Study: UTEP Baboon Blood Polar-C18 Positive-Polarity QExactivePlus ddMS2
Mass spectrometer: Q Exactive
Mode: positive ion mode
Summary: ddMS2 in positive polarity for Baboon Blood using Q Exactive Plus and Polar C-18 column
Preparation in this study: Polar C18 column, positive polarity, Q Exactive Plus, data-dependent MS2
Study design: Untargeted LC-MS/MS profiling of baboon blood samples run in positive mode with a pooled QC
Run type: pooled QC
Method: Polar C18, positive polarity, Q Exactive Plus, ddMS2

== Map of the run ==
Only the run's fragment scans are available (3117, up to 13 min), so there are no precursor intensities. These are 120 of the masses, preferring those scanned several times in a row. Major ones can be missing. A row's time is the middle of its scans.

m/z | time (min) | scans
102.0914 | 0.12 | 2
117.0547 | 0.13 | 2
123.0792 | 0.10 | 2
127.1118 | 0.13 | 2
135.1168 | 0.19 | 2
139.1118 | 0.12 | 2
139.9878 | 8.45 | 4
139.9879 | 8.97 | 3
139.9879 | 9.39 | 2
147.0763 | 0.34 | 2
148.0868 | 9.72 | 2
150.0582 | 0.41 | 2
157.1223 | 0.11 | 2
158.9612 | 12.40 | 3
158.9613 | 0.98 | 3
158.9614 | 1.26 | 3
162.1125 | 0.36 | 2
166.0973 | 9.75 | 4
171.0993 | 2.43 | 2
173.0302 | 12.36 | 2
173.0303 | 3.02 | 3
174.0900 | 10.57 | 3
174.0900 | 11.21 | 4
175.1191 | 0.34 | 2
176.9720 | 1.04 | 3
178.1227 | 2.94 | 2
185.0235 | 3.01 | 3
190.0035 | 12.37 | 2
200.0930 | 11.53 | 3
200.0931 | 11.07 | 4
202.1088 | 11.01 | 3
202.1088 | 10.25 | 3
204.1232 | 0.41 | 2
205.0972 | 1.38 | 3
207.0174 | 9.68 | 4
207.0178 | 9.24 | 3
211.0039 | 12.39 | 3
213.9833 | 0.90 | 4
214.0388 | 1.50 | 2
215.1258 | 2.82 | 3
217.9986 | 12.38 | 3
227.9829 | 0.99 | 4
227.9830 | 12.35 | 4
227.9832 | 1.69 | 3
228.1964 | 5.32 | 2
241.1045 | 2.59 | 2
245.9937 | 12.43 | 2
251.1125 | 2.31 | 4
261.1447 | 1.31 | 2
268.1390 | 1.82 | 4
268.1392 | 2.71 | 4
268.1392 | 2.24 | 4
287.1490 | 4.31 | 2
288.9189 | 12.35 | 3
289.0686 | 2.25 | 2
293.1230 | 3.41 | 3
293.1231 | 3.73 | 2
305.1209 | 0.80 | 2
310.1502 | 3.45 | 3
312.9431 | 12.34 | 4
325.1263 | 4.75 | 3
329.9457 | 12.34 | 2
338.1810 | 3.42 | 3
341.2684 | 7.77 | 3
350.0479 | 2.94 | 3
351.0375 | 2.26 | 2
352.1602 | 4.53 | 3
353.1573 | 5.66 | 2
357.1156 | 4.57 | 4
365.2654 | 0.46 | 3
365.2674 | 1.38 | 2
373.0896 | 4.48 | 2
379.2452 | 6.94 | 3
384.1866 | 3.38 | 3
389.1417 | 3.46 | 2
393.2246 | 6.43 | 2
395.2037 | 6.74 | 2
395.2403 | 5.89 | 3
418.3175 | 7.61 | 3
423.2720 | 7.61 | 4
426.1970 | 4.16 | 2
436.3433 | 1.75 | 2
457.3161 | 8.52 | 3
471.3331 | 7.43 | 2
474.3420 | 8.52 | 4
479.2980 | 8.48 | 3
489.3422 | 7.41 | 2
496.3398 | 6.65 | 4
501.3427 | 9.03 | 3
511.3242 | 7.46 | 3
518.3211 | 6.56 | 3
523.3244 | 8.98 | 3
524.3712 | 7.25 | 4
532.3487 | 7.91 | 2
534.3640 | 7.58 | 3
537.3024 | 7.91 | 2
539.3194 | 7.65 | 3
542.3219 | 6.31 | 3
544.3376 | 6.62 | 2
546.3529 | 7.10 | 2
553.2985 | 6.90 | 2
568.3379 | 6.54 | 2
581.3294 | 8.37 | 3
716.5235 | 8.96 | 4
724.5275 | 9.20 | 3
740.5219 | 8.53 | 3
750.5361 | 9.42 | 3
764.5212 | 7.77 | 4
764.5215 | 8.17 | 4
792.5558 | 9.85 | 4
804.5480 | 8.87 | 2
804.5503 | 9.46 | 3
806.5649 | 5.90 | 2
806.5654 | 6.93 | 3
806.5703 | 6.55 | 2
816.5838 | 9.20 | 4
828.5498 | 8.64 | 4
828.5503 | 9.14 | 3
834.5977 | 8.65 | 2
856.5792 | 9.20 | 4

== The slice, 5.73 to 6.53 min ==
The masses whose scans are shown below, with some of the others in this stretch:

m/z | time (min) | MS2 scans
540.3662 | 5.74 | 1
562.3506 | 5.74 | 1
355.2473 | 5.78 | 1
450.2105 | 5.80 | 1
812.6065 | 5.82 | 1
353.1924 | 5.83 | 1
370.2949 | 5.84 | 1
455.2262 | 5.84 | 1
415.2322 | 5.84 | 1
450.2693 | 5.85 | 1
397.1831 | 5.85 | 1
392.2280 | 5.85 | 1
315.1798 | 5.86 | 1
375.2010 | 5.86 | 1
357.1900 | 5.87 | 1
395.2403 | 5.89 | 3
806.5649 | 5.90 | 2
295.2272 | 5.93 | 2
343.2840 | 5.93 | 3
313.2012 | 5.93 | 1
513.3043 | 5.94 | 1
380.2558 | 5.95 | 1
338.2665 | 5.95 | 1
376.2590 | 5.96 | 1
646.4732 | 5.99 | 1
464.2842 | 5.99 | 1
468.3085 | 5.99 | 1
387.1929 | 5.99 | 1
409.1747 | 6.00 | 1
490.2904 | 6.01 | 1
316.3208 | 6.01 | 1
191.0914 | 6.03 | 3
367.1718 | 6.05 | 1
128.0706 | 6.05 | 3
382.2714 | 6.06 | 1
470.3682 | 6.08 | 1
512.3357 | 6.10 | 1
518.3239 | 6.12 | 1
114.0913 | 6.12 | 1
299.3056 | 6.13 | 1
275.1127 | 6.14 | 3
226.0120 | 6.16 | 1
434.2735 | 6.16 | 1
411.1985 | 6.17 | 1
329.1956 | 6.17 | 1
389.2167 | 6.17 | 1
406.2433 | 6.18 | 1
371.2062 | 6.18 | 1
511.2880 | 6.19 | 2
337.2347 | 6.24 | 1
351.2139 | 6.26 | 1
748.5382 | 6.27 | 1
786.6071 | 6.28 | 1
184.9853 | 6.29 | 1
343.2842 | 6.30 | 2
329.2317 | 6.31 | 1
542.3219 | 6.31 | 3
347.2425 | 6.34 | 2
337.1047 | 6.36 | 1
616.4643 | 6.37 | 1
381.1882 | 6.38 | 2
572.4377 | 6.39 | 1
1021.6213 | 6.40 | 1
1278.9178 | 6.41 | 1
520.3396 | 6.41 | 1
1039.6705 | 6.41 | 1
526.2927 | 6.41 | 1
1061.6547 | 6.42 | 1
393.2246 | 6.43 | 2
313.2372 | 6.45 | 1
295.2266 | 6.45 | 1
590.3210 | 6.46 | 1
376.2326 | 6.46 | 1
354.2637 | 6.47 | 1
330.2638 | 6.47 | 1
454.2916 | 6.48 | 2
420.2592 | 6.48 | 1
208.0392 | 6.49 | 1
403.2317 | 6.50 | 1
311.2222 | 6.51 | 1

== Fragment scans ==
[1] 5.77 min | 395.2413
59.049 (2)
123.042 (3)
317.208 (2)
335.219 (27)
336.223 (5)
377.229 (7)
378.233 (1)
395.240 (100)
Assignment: C20H36NaO6+; most likely C20H36O6 as [M+Na]+. No structure assigned.
Peak assignments:
  395.240: precursor
  377.229: C20H34NaO5+ loss of H2O
  335.219: C18H32NaO4+ loss of C2H4O2
  317.208: C18H30NaO3+ loss of C2H6O3
  123.042: C5H8NaO2+
  59.049: C3H7O+

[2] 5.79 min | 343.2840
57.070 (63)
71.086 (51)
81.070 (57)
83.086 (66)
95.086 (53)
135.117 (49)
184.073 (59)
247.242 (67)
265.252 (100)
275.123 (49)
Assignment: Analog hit: Methyl 12-hydroxyoctadecanoate | CCCCCCC(O)CCCCCCCCCCC(=O)OC | [M+H]+ | delta +27.9949 | +CO. 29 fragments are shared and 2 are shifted. Likely C20H38O4, observed as [M+H]+. The scaffold is a hypothesis.
Peak assignments:
  265.252: C18H33O+ loss of C2H6O3
  247.242: C18H31+
  135.117: C10H15+
  95.086: C7H11+
  83.086: C6H11+
  81.070: C6H9+
  71.086: C5H11+
  57.070: C4H9+

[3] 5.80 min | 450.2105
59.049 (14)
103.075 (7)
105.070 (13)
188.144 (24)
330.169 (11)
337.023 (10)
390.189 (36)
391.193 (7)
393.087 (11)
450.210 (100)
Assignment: Best ion formula, uncertain: C21H33NNaO8+.
Peak assignments:
  450.210: precursor
  390.189: C19H29NNaO6+ loss of C2H4O2
  188.144: C13H18N+
  105.070: C8H9+
  103.075: C5H11O2+
  59.049: C3H7O+

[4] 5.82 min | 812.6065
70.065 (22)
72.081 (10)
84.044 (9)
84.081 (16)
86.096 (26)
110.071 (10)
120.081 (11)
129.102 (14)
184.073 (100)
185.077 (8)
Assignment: Small ions: 129.102 C6H13N2O+, 120.081 C8H10N+, 110.071 C5H8N3+, 86.096 C5H12N+, 84.081 C5H10N+, 84.044 C4H6NO+, 72.081 C4H10N+, 70.065 C4H8N+. Commonly read as 84.081 (lysine or pipecolate immonium), 70.065 (proline immonium), though other structures fit.

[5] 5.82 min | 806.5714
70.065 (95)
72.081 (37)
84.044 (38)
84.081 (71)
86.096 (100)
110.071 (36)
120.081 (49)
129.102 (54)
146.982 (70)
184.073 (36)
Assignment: Small ions: 129.102 C6H13N2O+, 120.081 C8H10N+, 110.071 C5H8N3+, 86.096 C5H12N+, 84.081 C5H10N+, 84.044 C4H6NO+, 72.081 C4H10N+, 70.065 C4H8N+. Commonly read as 120.081 (phenylalanine immonium), 110.071 (histidine immonium), 84.081 (lysine or pipecolate immonium), though other structures fit.

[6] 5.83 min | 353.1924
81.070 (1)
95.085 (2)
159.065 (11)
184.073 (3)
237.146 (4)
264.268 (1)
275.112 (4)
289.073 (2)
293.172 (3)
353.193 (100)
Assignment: Best ion formula, uncertain: C17H30NaO6+. This ion alone may not settle the call.
Peak assignments:
  353.193: precursor
  293.172: C15H26NaO4+ loss of C2H4O2
  237.146: C12H22NaO3+
  159.065: C7H11O4+
  95.085: C7H11+
  81.070: C6H9+

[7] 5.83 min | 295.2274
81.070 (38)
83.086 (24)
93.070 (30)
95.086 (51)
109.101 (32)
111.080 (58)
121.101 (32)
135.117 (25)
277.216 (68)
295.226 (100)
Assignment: Composition C18H31O3+; not identified further.
Peak assignments:
  295.226: precursor
  277.216: C18H29O2+ loss of H2O
  135.117: C10H15+
  121.101: C9H13+
  111.080: C7H11O+
  109.101: C8H13+
  95.086: C7H11+
  93.070: C7H9+
  83.086: C6H11+
  81.070: C6H9+

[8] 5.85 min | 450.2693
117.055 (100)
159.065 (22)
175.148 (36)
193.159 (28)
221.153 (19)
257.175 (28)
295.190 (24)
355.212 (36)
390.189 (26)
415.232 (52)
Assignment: C21H40NO9+; most likely C21H36O9 as [M+NH4]+. No structure assigned.
Peak assignments:
  415.232: C21H35O8+ loss of H2O + NH3
  390.189: C18H30O9+•
  355.212: C19H31O6+
  257.175: C14H25O4+
  221.153: C14H21O2+
  193.159: C13H21O+
  175.148: C13H19+
  159.065: C7H11O4+
  117.055: C5H9O3+

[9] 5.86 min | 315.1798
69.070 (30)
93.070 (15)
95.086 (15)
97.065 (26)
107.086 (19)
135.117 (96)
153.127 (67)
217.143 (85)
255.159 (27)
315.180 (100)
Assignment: Composition C16H27O6+; not identified further.
Peak assignments:
  315.180: precursor
  255.159: C14H23O4+ loss of C2H4O2
  217.143: C11H21O4+ loss of C5H6O2
  153.127: C10H17O+
  135.117: C10H15+
  107.086: C8H11+
  97.065: C6H9O+
  95.086: C7H11+
  93.070: C7H9+
  69.070: C5H9+

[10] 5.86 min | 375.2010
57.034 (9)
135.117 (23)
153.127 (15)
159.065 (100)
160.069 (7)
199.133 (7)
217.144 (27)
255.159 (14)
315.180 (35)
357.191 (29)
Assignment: Composition C18H31O8+; not identified further.
Peak assignments:
  357.191: C18H29O7+ loss of H2O
  315.180: C16H27O6+ loss of C2H4O2
  255.159: C14H23O4+
  217.144: C11H21O4+
  199.133: C11H19O3+
  159.065: C7H11O4+
  153.127: C10H17O+
  135.117: C10H15+
  57.034: C3H5O+

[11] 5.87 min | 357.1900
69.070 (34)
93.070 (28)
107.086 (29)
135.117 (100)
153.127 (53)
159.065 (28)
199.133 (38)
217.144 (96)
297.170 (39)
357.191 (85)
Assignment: Composition C18H29O7+; not identified further. This ion alone may not settle the call.
Peak assignments:
  357.191: precursor
  297.170: C16H25O5+ loss of C2H4O2
  217.144: C11H21O4+
  199.133: C11H19O3+
  159.065: C7H11O4+
  153.127: C10H17O+
  135.117: C10H15+
  107.086: C8H11+
  93.070: C7H9+
  69.070: C5H9+

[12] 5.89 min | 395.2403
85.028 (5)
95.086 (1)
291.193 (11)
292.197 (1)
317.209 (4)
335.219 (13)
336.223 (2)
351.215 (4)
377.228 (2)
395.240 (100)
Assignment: C20H36NaO6+; most likely C20H36O6 as [M+Na]+. No structure assigned.
Peak assignments:
  395.240: precursor
  377.228: C20H34NaO5+ loss of H2O
  351.215: C18H32NaO5+ loss of C2H4O
  335.219: C18H32NaO4+ loss of C2H4O2
  317.209: C18H30NaO3+ loss of C2H6O3
  291.193: C16H28NaO3+
  95.086: C7H11+
  85.028: C4H5O2+

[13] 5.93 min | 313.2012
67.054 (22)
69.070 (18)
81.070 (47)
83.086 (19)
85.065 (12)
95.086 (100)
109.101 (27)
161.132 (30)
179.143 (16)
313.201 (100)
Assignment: Best ion formula, uncertain: C17H29O5+.
Peak assignments:
  313.201: precursor
  179.143: C12H19O+
  161.132: C12H17+
  109.101: C8H13+
  95.086: C7H11+
  85.065: C5H9O+
  83.086: C6H11+
  81.070: C6H9+
  69.070: C5H9+
  67.054: C5H7+

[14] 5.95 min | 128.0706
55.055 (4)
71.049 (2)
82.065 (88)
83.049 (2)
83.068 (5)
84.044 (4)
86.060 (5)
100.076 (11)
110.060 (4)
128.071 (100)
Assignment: Composition C6H10NO2+; not identified further.
Peak assignments:
  128.071: precursor
  110.060: C6H8NO+ loss of H2O
  100.076: C5H10NO+ loss of CO
  86.060: C4H8NO+ loss of C2H2O
  84.044: C4H6NO+ loss of C2H4O
  82.065: C5H8N+ loss of CH2O2
  55.055: C4H7+ loss of C2H3NO2

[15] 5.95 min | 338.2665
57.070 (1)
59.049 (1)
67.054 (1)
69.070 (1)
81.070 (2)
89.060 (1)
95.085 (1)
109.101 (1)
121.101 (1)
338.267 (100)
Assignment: Composition C18H37NNaO3+; not identified further. This ion alone may not settle the call.
Peak assignments:
  338.267: precursor
  121.101: C9H13+
  109.101: C8H13+
  95.085: C7H11+
  81.070: C6H9+
  69.070: C5H9+
  67.054: C5H7+
  59.049: C3H7O+
  57.070: C4H9+

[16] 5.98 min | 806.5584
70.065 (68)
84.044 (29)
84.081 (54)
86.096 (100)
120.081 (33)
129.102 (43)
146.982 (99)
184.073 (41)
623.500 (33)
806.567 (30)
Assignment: Small ions: 129.102 C6H13N2O+, 120.081 C8H10N+, 86.096 C5H12N+, 84.081 C5H10N+, 84.044 C4H6NO+, 70.065 C4H8N+. Commonly read as 120.081 (phenylalanine immonium), 84.081 (lysine or pipecolate immonium), 84.044 (glutamate or glutamine fragment), though other structures fit.

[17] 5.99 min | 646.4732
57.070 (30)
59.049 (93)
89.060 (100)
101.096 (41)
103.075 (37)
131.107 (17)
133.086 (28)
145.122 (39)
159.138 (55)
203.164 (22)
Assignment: C31H68NO12+; most likely C31H64O12 as [M+NH4]+. No structure assigned. Class: Organooxygen compounds.
Peak assignments:
  203.164: C11H23O3+
  159.138: C9H19O2+
  145.122: C8H17O2+
  133.086: C6H13O3+
  131.107: C7H15O2+
  103.075: C5H11O2+
  101.096: C6H13O+
  89.060: C4H9O2+
  59.049: C3H7O+
  57.070: C4H9+

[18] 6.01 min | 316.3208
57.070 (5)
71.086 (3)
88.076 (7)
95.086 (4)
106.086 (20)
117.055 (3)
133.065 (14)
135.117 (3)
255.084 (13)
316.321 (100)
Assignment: Best ion formula, uncertain: C19H42NO2+.
Peak assignments:
  316.321: precursor
  135.117: C10H15+
  106.086: C4H12NO2+
  95.086: C7H11+
  88.076: C4H10NO+
  71.086: C5H11+
  57.070: C4H9+

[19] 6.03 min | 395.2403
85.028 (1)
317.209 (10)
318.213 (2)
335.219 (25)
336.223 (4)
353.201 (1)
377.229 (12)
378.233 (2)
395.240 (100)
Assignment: C20H36NaO6+; most likely C20H36O6 as [M+Na]+. No structure assigned.
Peak assignments:
  395.240: precursor
  377.229: C20H34NaO5+ loss of H2O
  335.219: C18H32NaO4+ loss of C2H4O2
  317.209: C18H30NaO3+ loss of C2H6O3

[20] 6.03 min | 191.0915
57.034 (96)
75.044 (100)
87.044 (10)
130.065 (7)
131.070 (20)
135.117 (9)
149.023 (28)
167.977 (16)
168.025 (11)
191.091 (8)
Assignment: Composition C8H15O5+; not identified further. May be an in-source fragment.
Peak assignments:
  191.091: precursor
  131.070: C6H11O3+ loss of C2H4O2
  87.044: C4H7O2+
  75.044: C3H7O2+
  57.034: C3H5O+

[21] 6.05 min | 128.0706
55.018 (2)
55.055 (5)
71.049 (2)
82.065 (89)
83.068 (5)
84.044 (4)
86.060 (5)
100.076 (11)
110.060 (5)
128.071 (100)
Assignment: Composition C6H10NO2+; not identified further.
Peak assignments:
  128.071: precursor
  110.060: C6H8NO+ loss of H2O
  100.076: C5H10NO+ loss of CO
  86.060: C4H8NO+ loss of C2H2O
  84.044: C4H6NO+ loss of C2H4O
  82.065: C5H8N+ loss of CH2O2
  55.055: C4H7+ loss of C2H3NO2

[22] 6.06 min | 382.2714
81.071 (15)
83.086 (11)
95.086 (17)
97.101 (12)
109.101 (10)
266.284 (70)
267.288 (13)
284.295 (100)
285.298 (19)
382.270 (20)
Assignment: Precursor loses H3PO4 to 284.295. Tentative formulas, best first: C18H41NO5P+ 0.67. The first would be C18H40NO5P as [M+H]+. If C18H41NO5P+: fragment formulas: 284.295 C18H38NO+, 109.101 C8H13+, 97.101 C7H13+, 95.086 C7H11+, 83.086 C6H11+, 81.071 C6H9+. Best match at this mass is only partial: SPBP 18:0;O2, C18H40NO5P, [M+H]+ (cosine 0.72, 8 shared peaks).

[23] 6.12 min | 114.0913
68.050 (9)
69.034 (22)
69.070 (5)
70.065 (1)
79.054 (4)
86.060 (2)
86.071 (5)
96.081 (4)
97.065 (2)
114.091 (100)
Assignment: Composition C6H12NO+; not identified further.
Peak assignments:
  114.091: precursor
  97.065: C6H9O+ loss of NH3
  96.081: C6H10N+ loss of H2O
  86.060: C4H8NO+ loss of C2H4
  79.054: C6H7+ loss of H2O + NH3
  70.065: C4H8N+ loss of C2H4O
  69.070: C5H9+ loss of CH3NO
  69.034: C4H5O+ loss of C2H7N
  68.050: C4H6N+ loss of C2H6O

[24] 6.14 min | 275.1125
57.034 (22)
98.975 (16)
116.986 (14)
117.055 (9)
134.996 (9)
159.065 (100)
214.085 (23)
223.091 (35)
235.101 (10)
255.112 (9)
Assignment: C12H19O7+; most likely C12H18O7 as [M+H]+. No structure assigned.
Ranked candidates for C12H18O7 [M+H]+:
  2,3-diacetyloxypropyl 4-oxopentanoate, CC(=O)CCC(=O)OCC(COC(C)=O)OC(C)=O, p=8%
  CC(=O)CCC(=O)OC(COC(C)=O)COC(C)=O (in silico), p=5%
  something else, p=87%
Peak assignments:
  159.065: C7H11O4+
  117.055: C5H9O3+
  57.034: C3H5O+

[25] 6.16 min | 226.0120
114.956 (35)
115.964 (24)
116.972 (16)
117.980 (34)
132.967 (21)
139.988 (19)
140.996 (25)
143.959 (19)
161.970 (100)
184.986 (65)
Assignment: Reads as inorganic or metal-containing ion.

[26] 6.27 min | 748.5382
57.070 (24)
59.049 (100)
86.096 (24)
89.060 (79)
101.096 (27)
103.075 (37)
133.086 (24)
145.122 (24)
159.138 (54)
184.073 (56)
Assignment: Small ions: 159.138 C9H19O2+, 145.122 C8H17O2+, 133.086 C6H13O3+, 103.075 C5H11O2+, 101.096 C6H13O+, 89.060 C4H9O2+, 86.096 C5H12N+, 59.049 C3H7O+, 57.070 C4H9+. Commonly read as 133.086 (polyethylene glycol unit), 89.060 (polyethylene glycol unit), though other structures fit.

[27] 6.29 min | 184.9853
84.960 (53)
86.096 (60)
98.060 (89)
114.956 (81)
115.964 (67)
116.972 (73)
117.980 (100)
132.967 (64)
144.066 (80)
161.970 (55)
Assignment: Unknown.

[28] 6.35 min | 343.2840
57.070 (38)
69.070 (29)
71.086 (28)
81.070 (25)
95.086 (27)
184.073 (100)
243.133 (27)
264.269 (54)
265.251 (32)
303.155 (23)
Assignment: Small ions: 95.086 C7H11+, 81.070 C6H9+, 71.086 C5H11+, 69.070 C5H9+, 57.070 C4H9+.

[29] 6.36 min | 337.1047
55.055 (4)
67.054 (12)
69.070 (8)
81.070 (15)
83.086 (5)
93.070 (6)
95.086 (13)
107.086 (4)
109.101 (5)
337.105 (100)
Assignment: C18H18NaO5+; most likely C18H18O5 as [M+Na]+. No structure assigned.
Peak assignments:
  337.105: precursor
  109.101: C8H13+
  107.086: C8H11+
  95.086: C7H11+
  93.070: C7H9+
  83.086: C6H11+
  81.070: C6H9+
  69.070: C5H9+
  67.054: C5H7+
  55.055: C4H7+

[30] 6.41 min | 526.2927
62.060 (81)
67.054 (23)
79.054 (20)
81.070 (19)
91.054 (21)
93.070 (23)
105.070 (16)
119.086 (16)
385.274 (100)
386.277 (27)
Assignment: Fragments are those of a lysophosphatidylethanolamine. Mass fits LPE 22:6, C27H44NO7P, as [M+H]+.
Peak assignments:
  385.274: C25H37O3+
  119.086: C9H11+
  105.070: C8H9+
  93.070: C7H9+
  91.054: C7H7+
  81.070: C6H9+
  79.054: C6H7+
  67.054: C5H7+
  62.060: C2H8NO+

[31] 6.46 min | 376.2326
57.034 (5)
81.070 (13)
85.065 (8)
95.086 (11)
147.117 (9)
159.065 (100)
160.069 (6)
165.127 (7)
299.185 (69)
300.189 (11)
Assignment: Best ion formula, uncertain: C18H34NO7+.
Peak assignments:
  299.185: C16H27O5+ loss of C2H7NO2
  165.127: C11H17O+
  159.065: C7H11O4+
  147.117: C11H15+
  95.086: C7H11+
  85.065: C5H9O+
  81.070: C6H9+
  57.034: C3H5O+

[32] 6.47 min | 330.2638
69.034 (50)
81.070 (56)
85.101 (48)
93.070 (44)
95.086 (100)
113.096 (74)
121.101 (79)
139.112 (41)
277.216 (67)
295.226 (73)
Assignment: Tentatively CCCCCC1OC1CC1OC1CCCCCCCC(=O)O or a related isomer (C18H32O4, [M+NH4]+).
Ranked candidates for C18H32O4 [M+NH4]+:
  CCCCCC1OC1CC1OC1CCCCCCCC(=O)O, p=41%
  something else, p=59%
Peak assignments:
  295.226: C18H31O3+ loss of H2O + NH3
  277.216: C18H29O2+ loss of 2 H2O + NH3
  139.112: C9H15O+
  121.101: C9H13+
  113.096: C7H13O+
  95.086: C7H11+
  93.070: C7H9+
  85.101: C6H13+
  81.070: C6H9+
  69.034: C4H5O+

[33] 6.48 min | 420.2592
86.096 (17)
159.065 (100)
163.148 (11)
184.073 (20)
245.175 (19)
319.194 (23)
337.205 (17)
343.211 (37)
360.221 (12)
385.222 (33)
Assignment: Best ion formula, uncertain: C20H38NO8+. This ion alone may not settle the call.
Peak assignments:
  385.222: C20H33O7+ loss of H2O + NH3
  343.211: C18H31O6+ loss of C2H7NO2
  245.175: C13H25O4+
  163.148: C12H19+
  159.065: C7H11O4+

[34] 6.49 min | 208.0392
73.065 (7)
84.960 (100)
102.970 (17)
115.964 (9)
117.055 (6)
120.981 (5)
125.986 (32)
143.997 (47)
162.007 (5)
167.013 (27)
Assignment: Probably not a sample metabolite as such: calcium adduct ion, CaC7H10N3O2+.

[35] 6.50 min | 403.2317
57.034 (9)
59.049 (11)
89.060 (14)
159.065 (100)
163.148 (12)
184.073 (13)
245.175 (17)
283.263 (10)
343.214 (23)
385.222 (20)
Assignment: Best ion formula, uncertain: C20H35O8+.
Peak assignments:
  385.222: C20H33O7+ loss of H2O
  245.175: C13H25O4+
  163.148: C12H19+
  159.065: C7H11O4+
  89.060: C4H9O2+
  59.049: C3H7O+
  57.034: C3H5O+

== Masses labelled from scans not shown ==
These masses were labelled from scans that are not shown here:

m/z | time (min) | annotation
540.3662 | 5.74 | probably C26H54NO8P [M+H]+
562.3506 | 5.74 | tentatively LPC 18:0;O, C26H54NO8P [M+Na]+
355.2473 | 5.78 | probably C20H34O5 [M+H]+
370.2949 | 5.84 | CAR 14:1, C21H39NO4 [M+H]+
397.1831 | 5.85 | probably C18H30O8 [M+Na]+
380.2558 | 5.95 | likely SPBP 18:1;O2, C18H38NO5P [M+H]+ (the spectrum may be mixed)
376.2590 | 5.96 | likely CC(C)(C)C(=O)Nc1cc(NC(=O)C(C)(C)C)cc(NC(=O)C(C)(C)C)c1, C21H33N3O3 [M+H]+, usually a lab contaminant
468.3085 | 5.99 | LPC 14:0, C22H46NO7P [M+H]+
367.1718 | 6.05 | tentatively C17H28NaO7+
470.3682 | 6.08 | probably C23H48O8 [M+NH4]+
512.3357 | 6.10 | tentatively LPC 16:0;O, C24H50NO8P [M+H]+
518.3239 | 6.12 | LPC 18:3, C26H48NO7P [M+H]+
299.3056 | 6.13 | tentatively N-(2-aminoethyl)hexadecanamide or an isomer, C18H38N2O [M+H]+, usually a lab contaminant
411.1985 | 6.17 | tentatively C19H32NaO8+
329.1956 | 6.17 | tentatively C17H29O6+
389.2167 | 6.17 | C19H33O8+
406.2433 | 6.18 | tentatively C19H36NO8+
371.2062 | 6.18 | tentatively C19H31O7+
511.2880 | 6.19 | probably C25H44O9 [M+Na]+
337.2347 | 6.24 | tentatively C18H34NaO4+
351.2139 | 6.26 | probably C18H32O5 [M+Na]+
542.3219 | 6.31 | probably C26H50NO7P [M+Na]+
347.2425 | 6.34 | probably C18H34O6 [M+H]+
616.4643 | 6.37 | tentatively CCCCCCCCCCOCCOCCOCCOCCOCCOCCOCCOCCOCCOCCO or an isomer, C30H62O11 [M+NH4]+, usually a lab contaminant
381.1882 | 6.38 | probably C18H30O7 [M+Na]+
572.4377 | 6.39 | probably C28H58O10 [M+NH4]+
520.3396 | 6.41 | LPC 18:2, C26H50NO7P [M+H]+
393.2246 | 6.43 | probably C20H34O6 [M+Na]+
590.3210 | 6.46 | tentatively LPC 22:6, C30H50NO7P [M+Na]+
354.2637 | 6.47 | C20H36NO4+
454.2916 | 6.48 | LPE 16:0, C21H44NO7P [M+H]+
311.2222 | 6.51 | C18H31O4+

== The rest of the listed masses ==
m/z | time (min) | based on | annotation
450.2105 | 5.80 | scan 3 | tentatively C21H33NNaO8+
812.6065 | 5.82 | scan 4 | unassigned
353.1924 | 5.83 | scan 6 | tentatively C17H30NaO6+
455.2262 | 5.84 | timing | probably [M+Na]+ of the molecule that gives 450.2693 (C21H36O9)
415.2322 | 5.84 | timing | probably [M+H-H2O]+ of the molecule that gives 450.2693 (C21H36O9)
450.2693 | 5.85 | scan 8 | probably C21H36O9 [M+NH4]+
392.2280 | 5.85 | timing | probably [M+NH4]+ of the molecule that gives 397.1831 (C18H30O8)
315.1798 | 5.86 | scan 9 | C16H27O6+
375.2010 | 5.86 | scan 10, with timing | probably [M+H]+ of the molecule that gives 397.1831 (C18H30O8)
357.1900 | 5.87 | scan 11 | probably C18H29O7+
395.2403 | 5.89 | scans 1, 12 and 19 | probably C20H36O6 [M+Na]+
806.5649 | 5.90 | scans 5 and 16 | unassigned
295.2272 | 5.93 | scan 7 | C18H31O3+
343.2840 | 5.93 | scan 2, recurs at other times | probably C20H38O4 [M+H]+ (perhaps background, or a peak's tail)
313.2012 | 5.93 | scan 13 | tentatively C17H29O5+
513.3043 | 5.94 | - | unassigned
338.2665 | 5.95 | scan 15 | probably C18H37NNaO3+
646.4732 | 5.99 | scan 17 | probably C31H64O12 [M+NH4]+
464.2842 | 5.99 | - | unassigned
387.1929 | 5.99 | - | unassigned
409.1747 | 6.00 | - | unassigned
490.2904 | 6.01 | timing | probably [M+Na]+ of the molecule that gives 468.3085 (LPC 14:0)
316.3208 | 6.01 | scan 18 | tentatively C19H42NO2+
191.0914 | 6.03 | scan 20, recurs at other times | C8H15O5+ (perhaps background, or a peak's tail)
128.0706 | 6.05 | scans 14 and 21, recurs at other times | C6H10NO2+ (perhaps background, or a peak's tail)
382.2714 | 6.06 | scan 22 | unassigned
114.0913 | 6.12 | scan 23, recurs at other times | C6H12NO+ (perhaps background, or a peak's tail)
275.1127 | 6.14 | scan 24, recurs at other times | probably C12H18O7 [M+H]+ (perhaps background, or a peak's tail)
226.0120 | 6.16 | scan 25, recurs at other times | probably an inorganic or metal-containing ion (perhaps background, or a peak's tail)
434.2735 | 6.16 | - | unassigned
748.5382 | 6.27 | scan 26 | unassigned
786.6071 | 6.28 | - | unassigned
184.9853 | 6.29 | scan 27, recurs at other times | unassigned (perhaps background, or a peak's tail)
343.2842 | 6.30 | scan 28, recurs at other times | unassigned (perhaps background, or a peak's tail)
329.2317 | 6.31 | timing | probably [M+H-H2O]+ of the molecule that gives 347.2425 (C18H34O6)
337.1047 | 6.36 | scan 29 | probably C18H18O5 [M+Na]+
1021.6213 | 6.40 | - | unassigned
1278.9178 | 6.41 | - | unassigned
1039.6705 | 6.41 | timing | probably [2M+H]+ of the molecule that gives 520.3396 (LPC 18:2)
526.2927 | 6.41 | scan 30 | LPE 22:6, C27H44NO7P [M+H]+
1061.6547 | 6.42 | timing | probably [2M+Na]+ of the molecule that gives 520.3396 (LPC 18:2)
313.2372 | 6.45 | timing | probably [M+H]+ of the molecule that gives 330.2638 (tentatively CCCCCC1OC1CC1OC1CCCCCCCC(=O)O or an isomer)
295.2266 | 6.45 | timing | probably [M+H-H2O]+ of the molecule that gives 330.2638 (tentatively CCCCCC1OC1CC1OC1CCCCCCCC(=O)O or an isomer)
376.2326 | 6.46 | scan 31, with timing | probably [M+NH4]+ of the molecule that gives 381.1882 (C18H30O7)
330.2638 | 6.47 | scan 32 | tentatively CCCCCC1OC1CC1OC1CCCCCCCC(=O)O or an isomer, C18H32O4 [M+NH4]+
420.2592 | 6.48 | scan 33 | tentatively C20H38NO8+
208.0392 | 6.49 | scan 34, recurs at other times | probably a calcium adduct ion (perhaps background, or a peak's tail)
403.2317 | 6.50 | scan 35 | tentatively C20H35O8+

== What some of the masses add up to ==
- At 5.85 min, 3 masses probably come from one molecule, C21H36O9: 450.2693 [M+NH4]+, 455.2262 [M+Na]+ and 415.2322 [M+H-H2O]+.
- At 5.85 min, 3 masses probably come from one molecule, C18H30O8: 397.1831 [M+Na]+, 375.2010 [M+H]+ and 392.2280 [M+NH4]+.
- At 5.99 min, 2 masses probably come from one molecule, LPC 14:0 (C22H46NO7P): 468.3085 [M+H]+ and 490.2904 [M+Na]+.
- At 6.34 min, 2 masses probably come from one molecule, C18H34O6: 347.2425 [M+H]+ and 329.2317 [M+H-H2O]+.
- At 6.38 min, 2 masses probably come from one molecule, C18H30O7: 381.1882 [M+Na]+ and 376.2326 [M+NH4]+.
- At 6.41 min, 3 masses probably come from one molecule, LPC 18:2 (C26H50NO7P): 520.3396 [M+H]+, 1039.6705 [2M+H]+ and 1061.6547 [2M+Na]+.
- At 6.47 min, 3 masses probably come from one molecule, tentatively CCCCCC1OC1CC1OC1CCCCCCCC(=O)O or an isomer (C18H32O4): 330.2638 [M+NH4]+, 313.2372 [M+H]+ and 295.2266 [M+H-H2O]+.